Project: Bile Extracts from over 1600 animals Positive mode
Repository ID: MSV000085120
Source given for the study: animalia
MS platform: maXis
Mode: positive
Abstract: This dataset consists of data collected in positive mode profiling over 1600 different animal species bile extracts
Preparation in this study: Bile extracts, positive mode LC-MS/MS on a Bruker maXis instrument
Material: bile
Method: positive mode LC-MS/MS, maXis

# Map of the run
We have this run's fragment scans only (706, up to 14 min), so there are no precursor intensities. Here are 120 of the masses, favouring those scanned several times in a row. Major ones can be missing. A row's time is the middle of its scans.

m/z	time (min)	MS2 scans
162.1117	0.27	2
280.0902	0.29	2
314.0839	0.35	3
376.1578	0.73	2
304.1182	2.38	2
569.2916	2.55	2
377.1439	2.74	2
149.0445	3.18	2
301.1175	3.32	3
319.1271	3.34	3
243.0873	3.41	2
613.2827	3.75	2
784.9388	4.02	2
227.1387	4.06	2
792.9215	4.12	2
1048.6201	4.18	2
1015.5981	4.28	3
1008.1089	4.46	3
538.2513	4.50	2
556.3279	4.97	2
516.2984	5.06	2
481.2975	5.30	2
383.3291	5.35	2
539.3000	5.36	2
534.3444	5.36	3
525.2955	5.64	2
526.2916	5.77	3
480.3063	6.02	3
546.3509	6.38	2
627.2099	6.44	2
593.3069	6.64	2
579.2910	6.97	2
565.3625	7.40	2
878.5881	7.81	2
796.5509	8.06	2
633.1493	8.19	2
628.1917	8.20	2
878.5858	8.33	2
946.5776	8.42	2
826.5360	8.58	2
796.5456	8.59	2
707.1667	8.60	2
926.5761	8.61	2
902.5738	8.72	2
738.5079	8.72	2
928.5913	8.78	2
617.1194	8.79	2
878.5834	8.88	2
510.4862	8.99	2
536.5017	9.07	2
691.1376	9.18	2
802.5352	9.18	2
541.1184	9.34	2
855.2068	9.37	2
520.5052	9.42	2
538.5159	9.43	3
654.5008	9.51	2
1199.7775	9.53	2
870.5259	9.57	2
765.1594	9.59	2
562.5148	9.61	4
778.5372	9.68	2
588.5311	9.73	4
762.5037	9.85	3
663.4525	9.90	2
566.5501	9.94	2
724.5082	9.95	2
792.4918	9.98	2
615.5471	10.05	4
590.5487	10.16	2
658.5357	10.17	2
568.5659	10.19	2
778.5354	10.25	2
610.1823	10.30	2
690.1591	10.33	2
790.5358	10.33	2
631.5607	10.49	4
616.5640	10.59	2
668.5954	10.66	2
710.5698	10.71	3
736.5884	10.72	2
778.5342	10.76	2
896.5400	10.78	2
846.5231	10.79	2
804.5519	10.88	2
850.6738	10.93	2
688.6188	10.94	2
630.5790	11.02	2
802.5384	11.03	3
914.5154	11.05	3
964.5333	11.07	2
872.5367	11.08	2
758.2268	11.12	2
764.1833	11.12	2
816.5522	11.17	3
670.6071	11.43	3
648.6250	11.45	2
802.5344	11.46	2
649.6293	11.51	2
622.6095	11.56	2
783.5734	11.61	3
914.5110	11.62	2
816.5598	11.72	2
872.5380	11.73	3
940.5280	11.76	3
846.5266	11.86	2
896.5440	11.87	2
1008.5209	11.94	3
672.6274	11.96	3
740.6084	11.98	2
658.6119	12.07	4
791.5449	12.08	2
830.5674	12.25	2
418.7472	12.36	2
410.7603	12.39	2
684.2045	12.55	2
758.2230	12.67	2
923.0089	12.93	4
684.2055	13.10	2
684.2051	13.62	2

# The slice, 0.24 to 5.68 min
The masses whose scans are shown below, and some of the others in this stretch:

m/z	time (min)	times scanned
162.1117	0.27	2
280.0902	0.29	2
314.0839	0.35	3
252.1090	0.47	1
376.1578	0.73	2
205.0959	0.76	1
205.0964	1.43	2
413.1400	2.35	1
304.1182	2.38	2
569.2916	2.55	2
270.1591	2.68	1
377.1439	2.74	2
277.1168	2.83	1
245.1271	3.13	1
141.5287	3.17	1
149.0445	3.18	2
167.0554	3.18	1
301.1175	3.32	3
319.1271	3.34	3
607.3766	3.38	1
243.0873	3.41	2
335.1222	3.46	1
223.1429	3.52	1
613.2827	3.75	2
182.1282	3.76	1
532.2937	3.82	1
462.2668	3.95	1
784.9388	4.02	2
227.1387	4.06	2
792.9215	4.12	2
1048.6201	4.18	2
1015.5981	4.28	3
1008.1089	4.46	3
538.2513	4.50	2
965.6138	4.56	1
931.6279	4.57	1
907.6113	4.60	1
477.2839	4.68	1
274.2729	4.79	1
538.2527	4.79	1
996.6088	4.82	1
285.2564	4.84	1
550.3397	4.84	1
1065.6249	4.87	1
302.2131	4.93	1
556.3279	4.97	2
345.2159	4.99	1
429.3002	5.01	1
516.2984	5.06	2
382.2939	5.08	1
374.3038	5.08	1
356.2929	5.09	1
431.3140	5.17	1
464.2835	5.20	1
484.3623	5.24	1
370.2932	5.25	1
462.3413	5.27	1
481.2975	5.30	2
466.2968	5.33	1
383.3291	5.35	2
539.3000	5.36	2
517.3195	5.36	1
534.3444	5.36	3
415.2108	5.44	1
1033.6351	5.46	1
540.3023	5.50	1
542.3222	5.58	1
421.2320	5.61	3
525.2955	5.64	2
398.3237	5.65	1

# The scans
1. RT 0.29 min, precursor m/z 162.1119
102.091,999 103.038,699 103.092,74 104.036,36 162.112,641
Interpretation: Composition C7H16NO3+; not identified further. Confidence 1.00. Class: Organonitrogen compounds.
Peak assignments:
102.091 C5H12NO+ loss of C2H4O2
103.038 C4H7O3+ loss of C3H9N
162.112 C7H16NO3+ precursor

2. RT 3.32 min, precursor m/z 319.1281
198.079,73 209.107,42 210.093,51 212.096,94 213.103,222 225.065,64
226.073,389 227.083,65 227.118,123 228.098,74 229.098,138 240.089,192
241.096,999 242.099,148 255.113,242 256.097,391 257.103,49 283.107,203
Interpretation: C16H19N2O5+; most likely C16H18N2O5 as [M+H]+. No structure assigned. Confidence 0.94.
Peak assignments:
209.107 C14H13N2+
210.093 C14H12NO+
213.103 C13H13N2O+
225.065 C13H9N2O2+
227.118 C14H15N2O+ loss of C2H4O4
229.098 C13H13N2O2+ loss of C3H6O3
241.096 C14H13N2O2+ loss of C2H6O3
255.113 C15H15N2O2+ loss of CH2O2 + H2O
256.097 C15H14NO3+ loss of CH5NO2
283.107 C16H15N2O3+ loss of 2 H2O
Chance of each structure for C16H18N2O5 [M+H]+:
C=CC1=C(C)C(O)(C=C2NC(=O)C(CCC(=O)O)=C2C)NC1=O: 0.10
C=CC1=C(C)C(=O)NC1(O)C=C1NC(=O)C(CCC(=O)O)=C1C: 0.08
C=CC1=C(C)C(=O)NC1=CC1(O)NC(=O)C(CCC(=O)O)=C1C: 0.05
something else: 0.77

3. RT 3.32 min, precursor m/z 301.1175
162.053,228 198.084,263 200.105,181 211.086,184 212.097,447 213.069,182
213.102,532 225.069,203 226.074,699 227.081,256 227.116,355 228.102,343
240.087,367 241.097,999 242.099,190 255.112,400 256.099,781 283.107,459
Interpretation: Comes out with scan 2, and together they fit one molecule, C16H18N2O5, as [M+H]+ there and [M+H-H2O]+ here. The ion is then C16H17N2O4+.
Peak assignments:
162.053 C9H8NO2+
200.105 C13H14NO+
211.086 C13H11N2O+ loss of C3H6O3
213.102 C13H13N2O+ loss of C3H4O3
227.081 C13H11N2O2+ loss of C3H6O2
227.116 C14H15N2O+ loss of C2H2O3
228.102 C14H14NO2+ loss of C2H3NO2
241.097 C14H13N2O2+ loss of C2H4O2
255.112 C15H15N2O2+ loss of CH2O2
283.107 C16H15N2O3+ loss of H2O
Chance of each structure for C16H16N2O4 [M+H]+:
C=CC1=C(C)C(=CC2=NC(=O)C(CCC(=O)O)=C2C)NC1=O: 0.14
CCc1cc(=O)n(C)c2c1C(=O)C1=C(NC(O)C=C1C)C2=O: 0.04
something else: 0.82

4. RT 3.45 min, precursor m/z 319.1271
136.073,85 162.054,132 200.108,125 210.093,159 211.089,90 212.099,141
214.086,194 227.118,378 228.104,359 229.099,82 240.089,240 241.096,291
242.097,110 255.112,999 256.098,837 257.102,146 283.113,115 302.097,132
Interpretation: C16H19N2O5+; most likely C16H18N2O5 as [M+H]+. No structure assigned. Confidence 0.91.
Peak assignments:
162.054 C9H8NO2+
200.108 C13H14NO+
214.086 C13H12NO2+
227.118 C14H15N2O+ loss of C2H4O4
241.096 C14H13N2O2+ loss of C2H6O3
255.112 C15H15N2O2+ loss of CH2O2 + H2O
256.098 C15H14NO3+ loss of CH5NO2

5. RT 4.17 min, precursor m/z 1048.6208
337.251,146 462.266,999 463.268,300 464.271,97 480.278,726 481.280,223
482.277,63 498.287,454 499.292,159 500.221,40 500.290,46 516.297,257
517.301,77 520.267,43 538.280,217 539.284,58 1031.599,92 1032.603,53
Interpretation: Composition C52H94N3O14S2+; not identified further. Another ion of the same compound would help confirm this. Confidence 0.96.

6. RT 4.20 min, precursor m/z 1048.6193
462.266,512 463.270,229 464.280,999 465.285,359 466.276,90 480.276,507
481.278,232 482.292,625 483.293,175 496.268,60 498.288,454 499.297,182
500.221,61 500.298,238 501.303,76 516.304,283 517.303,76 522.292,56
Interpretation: Tentative composition C52H94N3O14S2+. Another ion of the same compound would help confirm this. Confidence 0.88.

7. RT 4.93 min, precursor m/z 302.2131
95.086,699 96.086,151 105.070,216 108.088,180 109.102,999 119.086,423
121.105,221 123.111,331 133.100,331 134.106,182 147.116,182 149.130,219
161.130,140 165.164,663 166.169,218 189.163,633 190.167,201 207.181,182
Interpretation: Ranked ion formulas (unconfirmed): C16H32NO2S+ 0.22. Small ions: 165.164 C12H21+, 119.086 C9H11+, 109.102 C8H13+, 105.070 C8H9+, 95.086 C7H11+.

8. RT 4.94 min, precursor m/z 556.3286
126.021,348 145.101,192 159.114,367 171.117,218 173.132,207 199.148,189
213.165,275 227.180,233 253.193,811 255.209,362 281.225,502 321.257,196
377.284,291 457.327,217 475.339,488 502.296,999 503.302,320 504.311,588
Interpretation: Composition C29H50NO7S+; not identified further. Confidence 0.98. Class: Steroids and steroid derivatives.
Peak assignments:
126.021 C2H8NO3S+
145.101 C11H13+
171.117 C13H15+
173.132 C13H17+
199.148 C15H19+
253.193 C19H25+
255.209 C19H27+
281.225 C21H29+
321.257 C21H37S+
457.327 C29H45O4+
475.339 C29H47O5+ loss of H3NO2S
502.296 C29H44NO4S+ loss of 3 H2O

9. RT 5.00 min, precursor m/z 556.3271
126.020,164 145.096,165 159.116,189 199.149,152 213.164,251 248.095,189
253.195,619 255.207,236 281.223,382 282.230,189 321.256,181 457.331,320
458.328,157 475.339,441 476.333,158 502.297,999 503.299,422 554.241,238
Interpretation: Likely CC(CCC(O)C(C)C(=O)NCCS(=O)(=O)O)C1CCC2C3C(O)CC4CC(O)CCC4(C)C3CC(O)C12C or a close isomer (C29H51NO8S, [M+H-H2O]+). Confidence 0.87. Class: Steroids and steroid derivatives.
Peak assignments:
159.116 C12H15+
199.149 C15H19+
213.164 C16H21+
248.095 C10H18NO4S+
253.195 C19H25+
475.339 C29H47O5+ loss of H3NO2S
476.333 C28H46NO5+ loss of CH4O2S
502.297 C29H44NO4S+ loss of 3 H2O
Chance of each structure for C29H51NO8S [M+H-H2O]+:
CC(CCC(O)C(C)C(=O)NCCS(=O)(=O)O)C1CCC2C3C(O)CC4CC(O)CCC4(C)C3CC(O)C12C: 0.20
something else: 0.80

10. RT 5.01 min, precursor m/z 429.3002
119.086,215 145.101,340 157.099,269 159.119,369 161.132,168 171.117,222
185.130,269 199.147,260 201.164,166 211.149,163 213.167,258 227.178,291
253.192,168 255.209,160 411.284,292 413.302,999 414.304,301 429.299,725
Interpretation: Composition C27H41O4+; not identified further. Confidence 0.99.
Peak assignments:
119.086 C9H11+
145.101 C11H13+
157.099 C12H13+
161.132 C12H17+
171.117 C13H15+
185.130 C14H17+
199.147 C15H19+
201.164 C15H21+
211.149 C16H19+
227.178 C17H23+
255.209 C19H27+
429.299 C27H41O4+ precursor

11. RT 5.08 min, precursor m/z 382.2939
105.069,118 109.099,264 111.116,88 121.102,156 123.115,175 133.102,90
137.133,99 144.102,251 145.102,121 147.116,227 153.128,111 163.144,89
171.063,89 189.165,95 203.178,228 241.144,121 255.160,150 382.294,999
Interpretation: Composition C22H40NO4+; not identified further. Confidence 0.99.
Peak assignments:
105.069 C8H9+
111.116 C8H15+
121.102 C9H13+
133.102 C10H13+
137.133 C10H17+
144.102 C7H14NO2+
147.116 C11H15+
153.128 C10H17O+
171.063 C8H11O4+
203.178 C15H23+
241.144 C13H21O4+
255.160 C14H23O4+
382.294 C22H40NO4+ precursor

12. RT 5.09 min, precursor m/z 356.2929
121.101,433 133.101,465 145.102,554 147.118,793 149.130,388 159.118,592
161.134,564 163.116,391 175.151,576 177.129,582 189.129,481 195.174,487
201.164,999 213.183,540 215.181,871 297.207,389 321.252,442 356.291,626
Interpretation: Tentative composition C24H38NO+. Confidence 0.69.
Peak assignments:
121.101 C9H13+
133.101 C10H13+
145.102 C11H13+
147.118 C11H15+
195.174 C13H23O+
201.164 C15H21+
215.181 C16H23+
356.291 C24H38NO+ precursor
Chance of each structure for C24H41NO3 [M+H-2H2O]+:
CC(CCC(N)=O)C1CCC2C3C(O)CC4CC(O)CCC4(C)C3CCC12C: 0.23
CC(CCC(N)=O)C1CCC2C3CC(O)C4CC(O)CCC4(C)C3CCC12C (in silico): 0.07
something else: 0.70

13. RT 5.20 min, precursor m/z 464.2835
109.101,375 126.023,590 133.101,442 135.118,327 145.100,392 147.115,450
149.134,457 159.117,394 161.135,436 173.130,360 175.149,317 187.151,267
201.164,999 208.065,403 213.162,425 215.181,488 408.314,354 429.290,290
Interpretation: Tentative composition C26H42NO4S+. Confidence 0.54.
Peak assignments:
109.101 C8H13+
133.101 C10H13+
135.118 C10H15+
145.100 C11H13+
147.115 C11H15+
149.134 C11H17+
159.117 C12H15+
161.135 C9H21S+
175.149 C13H19+
187.151 C11H23S+
201.164 C15H21+
208.065 C7H14NO4S+
213.162 C16H21+
215.181 C13H27S+

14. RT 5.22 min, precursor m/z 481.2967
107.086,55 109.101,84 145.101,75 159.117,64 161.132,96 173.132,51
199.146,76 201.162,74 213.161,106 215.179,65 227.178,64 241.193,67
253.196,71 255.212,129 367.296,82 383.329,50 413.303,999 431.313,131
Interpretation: C27H45O5S+; most likely C27H48O7S as [M+H-2H2O]+. No structure assigned. Confidence 0.74. Class: Steroids and steroid derivatives. This scan alone may not settle the call.
Peak assignments:
107.086 C8H11+
109.101 C8H13+
145.101 C11H13+
159.117 C12H15+
161.132 C12H17+
173.132 C13H17+
199.146 C15H19+
201.162 C15H21+
215.179 C16H23+
227.178 C17H23+
241.193 C18H25+
253.196 C19H25+
367.296 C26H39O+
383.329 C27H43O+ loss of H2O4S
413.303 C27H41O3+
431.313 C27H43O4+ loss of H2OS

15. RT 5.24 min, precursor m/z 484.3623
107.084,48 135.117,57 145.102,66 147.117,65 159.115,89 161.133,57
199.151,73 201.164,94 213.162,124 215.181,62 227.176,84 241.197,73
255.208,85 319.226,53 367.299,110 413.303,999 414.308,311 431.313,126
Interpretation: Level 3: related to the [M+H]+ ion of Varanic acid, CC(CCC(O)C(C)C(=O)O)C1CCC2C3C(O)CC4CC(O)CCC4(C)C3CC(O)C12C, with +H3N (+17.0265 Da). Ion formula C27H50NO6+. Most simply ammonia added, most simply the ammonium adduct of the same compound, position undetermined. The scaffold is a hypothesis.
Peak assignments:
107.084 C8H11+
135.117 C10H15+
145.102 C11H13+
147.117 C11H15+
161.133 C12H17+
201.164 C15H21+
213.162 C16H21+
215.181 C16H23+
413.303 C27H41O3+
431.313 C27H43O4+ loss of 2 H2O + NH3

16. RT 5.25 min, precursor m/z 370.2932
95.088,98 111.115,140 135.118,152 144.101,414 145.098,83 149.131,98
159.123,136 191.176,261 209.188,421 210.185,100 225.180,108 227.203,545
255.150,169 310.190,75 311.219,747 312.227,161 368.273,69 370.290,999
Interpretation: Losses from the precursor: C3H9N to 311.219. Small ions: 159.123 C6H15N4O+, 111.115 C8H15+.

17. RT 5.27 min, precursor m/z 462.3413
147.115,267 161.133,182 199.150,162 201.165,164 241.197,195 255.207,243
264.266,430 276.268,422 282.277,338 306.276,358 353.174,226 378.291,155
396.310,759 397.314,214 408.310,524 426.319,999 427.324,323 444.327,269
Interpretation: C24H48NO7+; most likely C24H47NO7 as [M+H]+. No structure assigned. Confidence 0.91.
Peak assignments:
161.133 C12H17+
201.165 C15H21+
264.266 C18H34N+
282.277 C18H36NO+
396.310 C23H42NO4+
408.310 C24H42NO4+ loss of 3 H2O
426.319 C24H44NO5+ loss of 2 H2O
444.327 C24H46NO6+ loss of H2O
Chance of each structure for C24H47NO7 [M+H]+:
CCCCCCCCCCCCCC=CC(O)C(CO)NC(C=O)C(O)C(O)C(O)CO (in silico): 0.07
CCCCCCCC(CCCCCC=CC(O)C(N)CO)C1OC(CO)C(O)C(O)C1O: 0.05
CCCCCCCCCCCCCC=CC(O)(C(N)CO)C1OC(CO)C(O)C(O)C1O: 0.04
something else: 0.84

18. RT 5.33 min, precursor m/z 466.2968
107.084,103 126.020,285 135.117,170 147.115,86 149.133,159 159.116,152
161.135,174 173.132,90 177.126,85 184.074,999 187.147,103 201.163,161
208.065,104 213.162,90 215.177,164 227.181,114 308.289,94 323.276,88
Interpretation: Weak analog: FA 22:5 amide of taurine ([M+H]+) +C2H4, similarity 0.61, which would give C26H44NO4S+. Small ions: 159.116 C12H15+, 149.133 C11H17+, 135.117 C10H15+.

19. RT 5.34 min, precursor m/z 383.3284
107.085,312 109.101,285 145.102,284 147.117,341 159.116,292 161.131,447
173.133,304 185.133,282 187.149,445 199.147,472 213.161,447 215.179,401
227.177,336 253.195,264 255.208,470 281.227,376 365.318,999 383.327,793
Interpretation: C27H43O+; most likely C27H46O3 as [M+H-2H2O]+. No structure assigned. Confidence 0.78. Class: Steroids and steroid derivatives.
Peak assignments:
107.085 C8H11+
109.101 C8H13+
145.102 C11H13+
147.117 C11H15+
159.116 C12H15+
161.131 C12H17+
173.133 C13H17+
185.133 C14H17+
187.149 C14H19+
199.147 C15H19+
215.179 C16H23+
227.177 C17H23+
253.195 C19H25+
281.227 C21H29+
365.318 C27H41+ loss of H2O
383.327 C27H43O+ precursor
Chance of each structure for C27H46O3 [M+H-2H2O]+:
CC(C)=CCCC(C)C1CCC2C3C(O)CC4CC(O)CCC4(C)C3CC(O)C12C: 0.11
something else: 0.89

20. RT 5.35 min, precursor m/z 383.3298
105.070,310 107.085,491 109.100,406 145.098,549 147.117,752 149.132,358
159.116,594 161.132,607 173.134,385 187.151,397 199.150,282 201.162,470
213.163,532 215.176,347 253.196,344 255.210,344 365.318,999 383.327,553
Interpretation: Composition C27H43O+; not identified further. Confidence 1.00. Class: Steroids and steroid derivatives.
Peak assignments:
105.070 C8H9+
107.085 C8H11+
109.100 C8H13+
147.117 C11H15+
149.132 C11H17+
159.116 C12H15+
161.132 C12H17+
201.162 C15H21+
213.163 C16H21+
253.196 C19H25+
255.210 C19H27+
365.318 C27H41+ loss of H2O
383.327 C27H43O+ precursor
Chance of each structure for C27H44O2 [M+H-H2O]+:
24-oxocholesterol (LMST01010133), CC(C)C(=O)CCC(C)C1CCC2C3CC=C4CC(O)CCC4(C)C3CCC12C: 0.13
something else: 0.87

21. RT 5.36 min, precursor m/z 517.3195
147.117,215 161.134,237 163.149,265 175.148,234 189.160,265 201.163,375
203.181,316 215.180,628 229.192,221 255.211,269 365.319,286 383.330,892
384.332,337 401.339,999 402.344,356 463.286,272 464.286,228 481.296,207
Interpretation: Comes out with scan 14, and the two masses fit one molecule, C27H48O7S, as [M+H-2H2O]+ there and [M+H]+ here. That would make the ion C27H49O7S+.
Peak assignments:
147.117 C11H15+
163.149 C12H19+
175.148 C13H19+
201.163 C15H21+
215.180 C16H23+
255.211 C19H27+
383.330 C24H47OS+
463.286 C27H43O4S+ loss of 3 H2O
481.296 C27H45O5S+ loss of 2 H2O

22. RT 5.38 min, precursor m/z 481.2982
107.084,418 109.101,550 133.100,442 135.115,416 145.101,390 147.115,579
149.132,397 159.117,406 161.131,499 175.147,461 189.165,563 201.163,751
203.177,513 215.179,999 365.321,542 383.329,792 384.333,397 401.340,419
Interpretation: Tentative composition C27H45O5S+. Confidence 0.67. Class: Steroids and steroid derivatives.
Peak assignments:
107.084 C8H11+
109.101 C8H13+
133.100 C10H13+
145.101 C11H13+
147.115 C11H15+
149.132 C11H17+
159.117 C12H15+
161.131 C12H17+
175.147 C13H19+
201.163 C15H21+
215.179 C16H23+
365.321 C24H45S+
383.329 C27H43O+ loss of H2O4S
401.340 C27H45O2+ loss of SO3

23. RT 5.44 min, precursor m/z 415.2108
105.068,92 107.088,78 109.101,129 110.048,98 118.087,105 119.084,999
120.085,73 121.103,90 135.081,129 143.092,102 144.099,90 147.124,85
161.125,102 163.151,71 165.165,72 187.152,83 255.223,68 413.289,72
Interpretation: Tentative composition C24H31O6+. Confidence 0.79.
Peak assignments:
109.101 C8H13+
119.084 C9H11+
135.081 C9H11O+
165.165 C12H21+

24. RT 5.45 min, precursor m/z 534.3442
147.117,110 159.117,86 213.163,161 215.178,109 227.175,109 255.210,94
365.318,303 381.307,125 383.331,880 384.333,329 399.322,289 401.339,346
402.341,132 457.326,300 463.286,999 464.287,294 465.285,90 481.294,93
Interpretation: This mass peaks at the same time as that of scan 14, and together they fit one molecule, C27H48O7S, as [M+H-2H2O]+ there and [M+NH4]+ here. The ion is then C27H52NO7S+.
Peak assignments:
147.117 C11H15+
159.117 C12H15+
213.163 C16H21+
215.178 C16H23+
255.210 C19H27+
383.331 C24H47OS+
463.286 C27H43O4S+
465.285 C23H45O7S+ loss of C4H7N
481.294 C27H45O5S+ loss of 2 H2O + NH3

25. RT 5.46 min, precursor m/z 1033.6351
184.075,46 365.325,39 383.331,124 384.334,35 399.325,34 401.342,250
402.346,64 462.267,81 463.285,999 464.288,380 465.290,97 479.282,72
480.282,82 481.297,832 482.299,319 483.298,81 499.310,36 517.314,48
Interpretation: Tentative composition C54H97O14S2+. Confidence 0.83. Class: Steroids and steroid derivatives.

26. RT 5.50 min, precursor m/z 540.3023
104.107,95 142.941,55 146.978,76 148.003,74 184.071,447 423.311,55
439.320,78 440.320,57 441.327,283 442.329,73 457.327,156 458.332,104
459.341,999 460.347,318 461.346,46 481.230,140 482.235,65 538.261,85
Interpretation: Tentative composition C28H47NO7P+. Much of the strong signal is not assigned to this ion.

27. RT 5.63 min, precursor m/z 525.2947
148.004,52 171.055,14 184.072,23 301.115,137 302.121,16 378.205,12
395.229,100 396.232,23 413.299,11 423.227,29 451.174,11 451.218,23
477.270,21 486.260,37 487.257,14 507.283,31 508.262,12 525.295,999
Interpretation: Tentative composition C26H47NaO7P+. Another ion of the same compound would help confirm this. Confidence 0.77.
Peak assignments:
301.115 C12H23NaO5P+
395.229 C20H37NaO4P+
451.218 C22H37NaO6P+ loss of C4H10O
477.270 C25H43NaO5P+ loss of CH4O2
507.283 C26H45NaO6P+ loss of H2O
525.295 C26H47NaO7P+ precursor

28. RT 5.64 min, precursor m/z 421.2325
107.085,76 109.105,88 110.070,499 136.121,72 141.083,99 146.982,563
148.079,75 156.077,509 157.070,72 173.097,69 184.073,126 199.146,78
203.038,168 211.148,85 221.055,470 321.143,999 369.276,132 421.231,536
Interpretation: Tentatively Tri(butoxyethyl)phosphate, CCCCOCCOP(=O)(OCCOCCCC)OCCOCCCC (C18H39O7P, [M+Na]+). Confidence 0.58. Class: Organic phosphoric acids and derivatives.
Peak assignments:
107.085 C8H11+
146.982 C2H5NaO4P+
173.097 C12H13O+
211.148 C16H19+
321.143 C12H27NaO6P+
421.231 C18H39NaO7P+ precursor
Chance of each structure for C18H39O7P [M+Na]+:
Tri(butoxyethyl)phosphate, CCCCOCCOP(=O)(OCCOCCCC)OCCOCCCC: 0.63
something else: 0.37

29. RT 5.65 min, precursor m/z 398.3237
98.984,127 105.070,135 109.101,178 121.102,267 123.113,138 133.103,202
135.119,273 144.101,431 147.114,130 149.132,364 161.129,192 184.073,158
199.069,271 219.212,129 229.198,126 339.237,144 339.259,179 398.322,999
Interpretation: Small ions: 121.102 C9H13+, 109.101 C8H13+, 105.070 C8H9+.

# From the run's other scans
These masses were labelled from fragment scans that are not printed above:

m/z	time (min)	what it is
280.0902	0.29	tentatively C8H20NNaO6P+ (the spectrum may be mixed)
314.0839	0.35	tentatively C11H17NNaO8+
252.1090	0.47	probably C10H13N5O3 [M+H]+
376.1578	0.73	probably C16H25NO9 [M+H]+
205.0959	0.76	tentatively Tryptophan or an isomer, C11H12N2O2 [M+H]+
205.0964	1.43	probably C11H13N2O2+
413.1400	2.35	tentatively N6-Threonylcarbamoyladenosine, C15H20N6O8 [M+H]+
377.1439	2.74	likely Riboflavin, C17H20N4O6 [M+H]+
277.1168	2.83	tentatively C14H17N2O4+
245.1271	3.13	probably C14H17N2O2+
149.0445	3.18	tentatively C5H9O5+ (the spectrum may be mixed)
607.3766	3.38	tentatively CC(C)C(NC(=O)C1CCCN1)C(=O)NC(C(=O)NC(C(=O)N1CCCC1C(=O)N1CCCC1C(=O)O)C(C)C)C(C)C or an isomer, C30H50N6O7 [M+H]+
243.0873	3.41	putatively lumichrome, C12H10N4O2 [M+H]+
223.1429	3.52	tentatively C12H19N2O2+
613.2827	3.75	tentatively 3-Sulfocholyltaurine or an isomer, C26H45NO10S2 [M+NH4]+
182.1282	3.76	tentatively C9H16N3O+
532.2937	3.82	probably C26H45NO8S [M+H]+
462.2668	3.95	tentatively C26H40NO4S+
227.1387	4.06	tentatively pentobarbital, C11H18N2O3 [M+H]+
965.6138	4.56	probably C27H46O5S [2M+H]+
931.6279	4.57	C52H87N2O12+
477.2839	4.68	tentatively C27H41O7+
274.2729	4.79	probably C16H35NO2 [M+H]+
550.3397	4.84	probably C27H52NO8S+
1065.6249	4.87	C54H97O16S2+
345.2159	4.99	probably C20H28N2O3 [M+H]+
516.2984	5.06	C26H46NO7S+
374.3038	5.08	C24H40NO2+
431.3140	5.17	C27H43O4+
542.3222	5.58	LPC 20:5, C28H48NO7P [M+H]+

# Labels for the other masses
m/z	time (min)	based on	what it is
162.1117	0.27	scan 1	C7H16NO3+
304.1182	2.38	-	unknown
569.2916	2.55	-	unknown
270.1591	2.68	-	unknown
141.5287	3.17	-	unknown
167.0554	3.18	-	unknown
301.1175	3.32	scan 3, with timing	probably [M+H-H2O]+ of the molecule that gives 319.1271 (C16H18N2O5)
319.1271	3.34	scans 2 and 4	probably C16H18N2O5 [M+H]+
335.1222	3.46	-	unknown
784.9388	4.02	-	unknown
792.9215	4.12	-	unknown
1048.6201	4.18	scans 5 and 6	probably C52H94N3O14S2+
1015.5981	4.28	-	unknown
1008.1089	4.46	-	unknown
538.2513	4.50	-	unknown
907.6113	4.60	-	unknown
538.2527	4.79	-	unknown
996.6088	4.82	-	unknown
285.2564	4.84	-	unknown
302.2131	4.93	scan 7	unknown
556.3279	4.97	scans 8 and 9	likely CC(CCC(O)C(C)C(=O)NCCS(=O)(=O)O)C1CCC2C3C(O)CC4CC(O)CCC4(C)C3CC(O)C12C or an isomer, C29H51NO8S [M+H-H2O]+
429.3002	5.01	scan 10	C27H41O4+
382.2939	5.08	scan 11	C22H40NO4+
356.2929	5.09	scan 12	tentatively C24H38NO+
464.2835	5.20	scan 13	tentatively C26H42NO4S+
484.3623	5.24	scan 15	C27H50NO6+
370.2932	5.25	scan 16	unknown
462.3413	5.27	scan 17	probably C24H47NO7 [M+H]+
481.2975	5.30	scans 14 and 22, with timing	probably [M+H-2H2O]+ of the molecule that gives 517.3195 (C27H48O7S)
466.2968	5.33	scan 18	unknown
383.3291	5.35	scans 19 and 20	probably C27H46O3 [M+H-2H2O]+
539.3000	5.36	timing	probably [M+Na]+ of the molecule that gives 517.3195 (C27H48O7S)
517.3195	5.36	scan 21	probably C27H48O7S [M+H]+
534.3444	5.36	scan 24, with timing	probably [M+NH4]+ of the molecule that gives 517.3195 (C27H48O7S)
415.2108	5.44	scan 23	tentatively C24H31O6+
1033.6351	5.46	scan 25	tentatively C54H97O14S2+
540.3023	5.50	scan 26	tentatively C28H47NO7P+ (the spectrum may be mixed)
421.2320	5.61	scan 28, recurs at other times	tentatively Tri(butoxyethyl)phosphate, C18H39O7P [M+Na]+, usually a lab contaminant (perhaps background, or a peak's tail)
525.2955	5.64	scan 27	tentatively C26H47NaO7P+
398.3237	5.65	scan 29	unknown

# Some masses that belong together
- At 3.34 min, 2 masses probably come from one molecule, C16H18N2O5: 319.1271 [M+H]+ and 301.1175 [M+H-H2O]+.
- At 5.36 min, 4 masses probably come from one molecule, C27H48O7S: 517.3195 [M+H]+, 539.3000 [M+Na]+, 534.3444 [M+NH4]+ and 481.2975 [M+H-2H2O]+.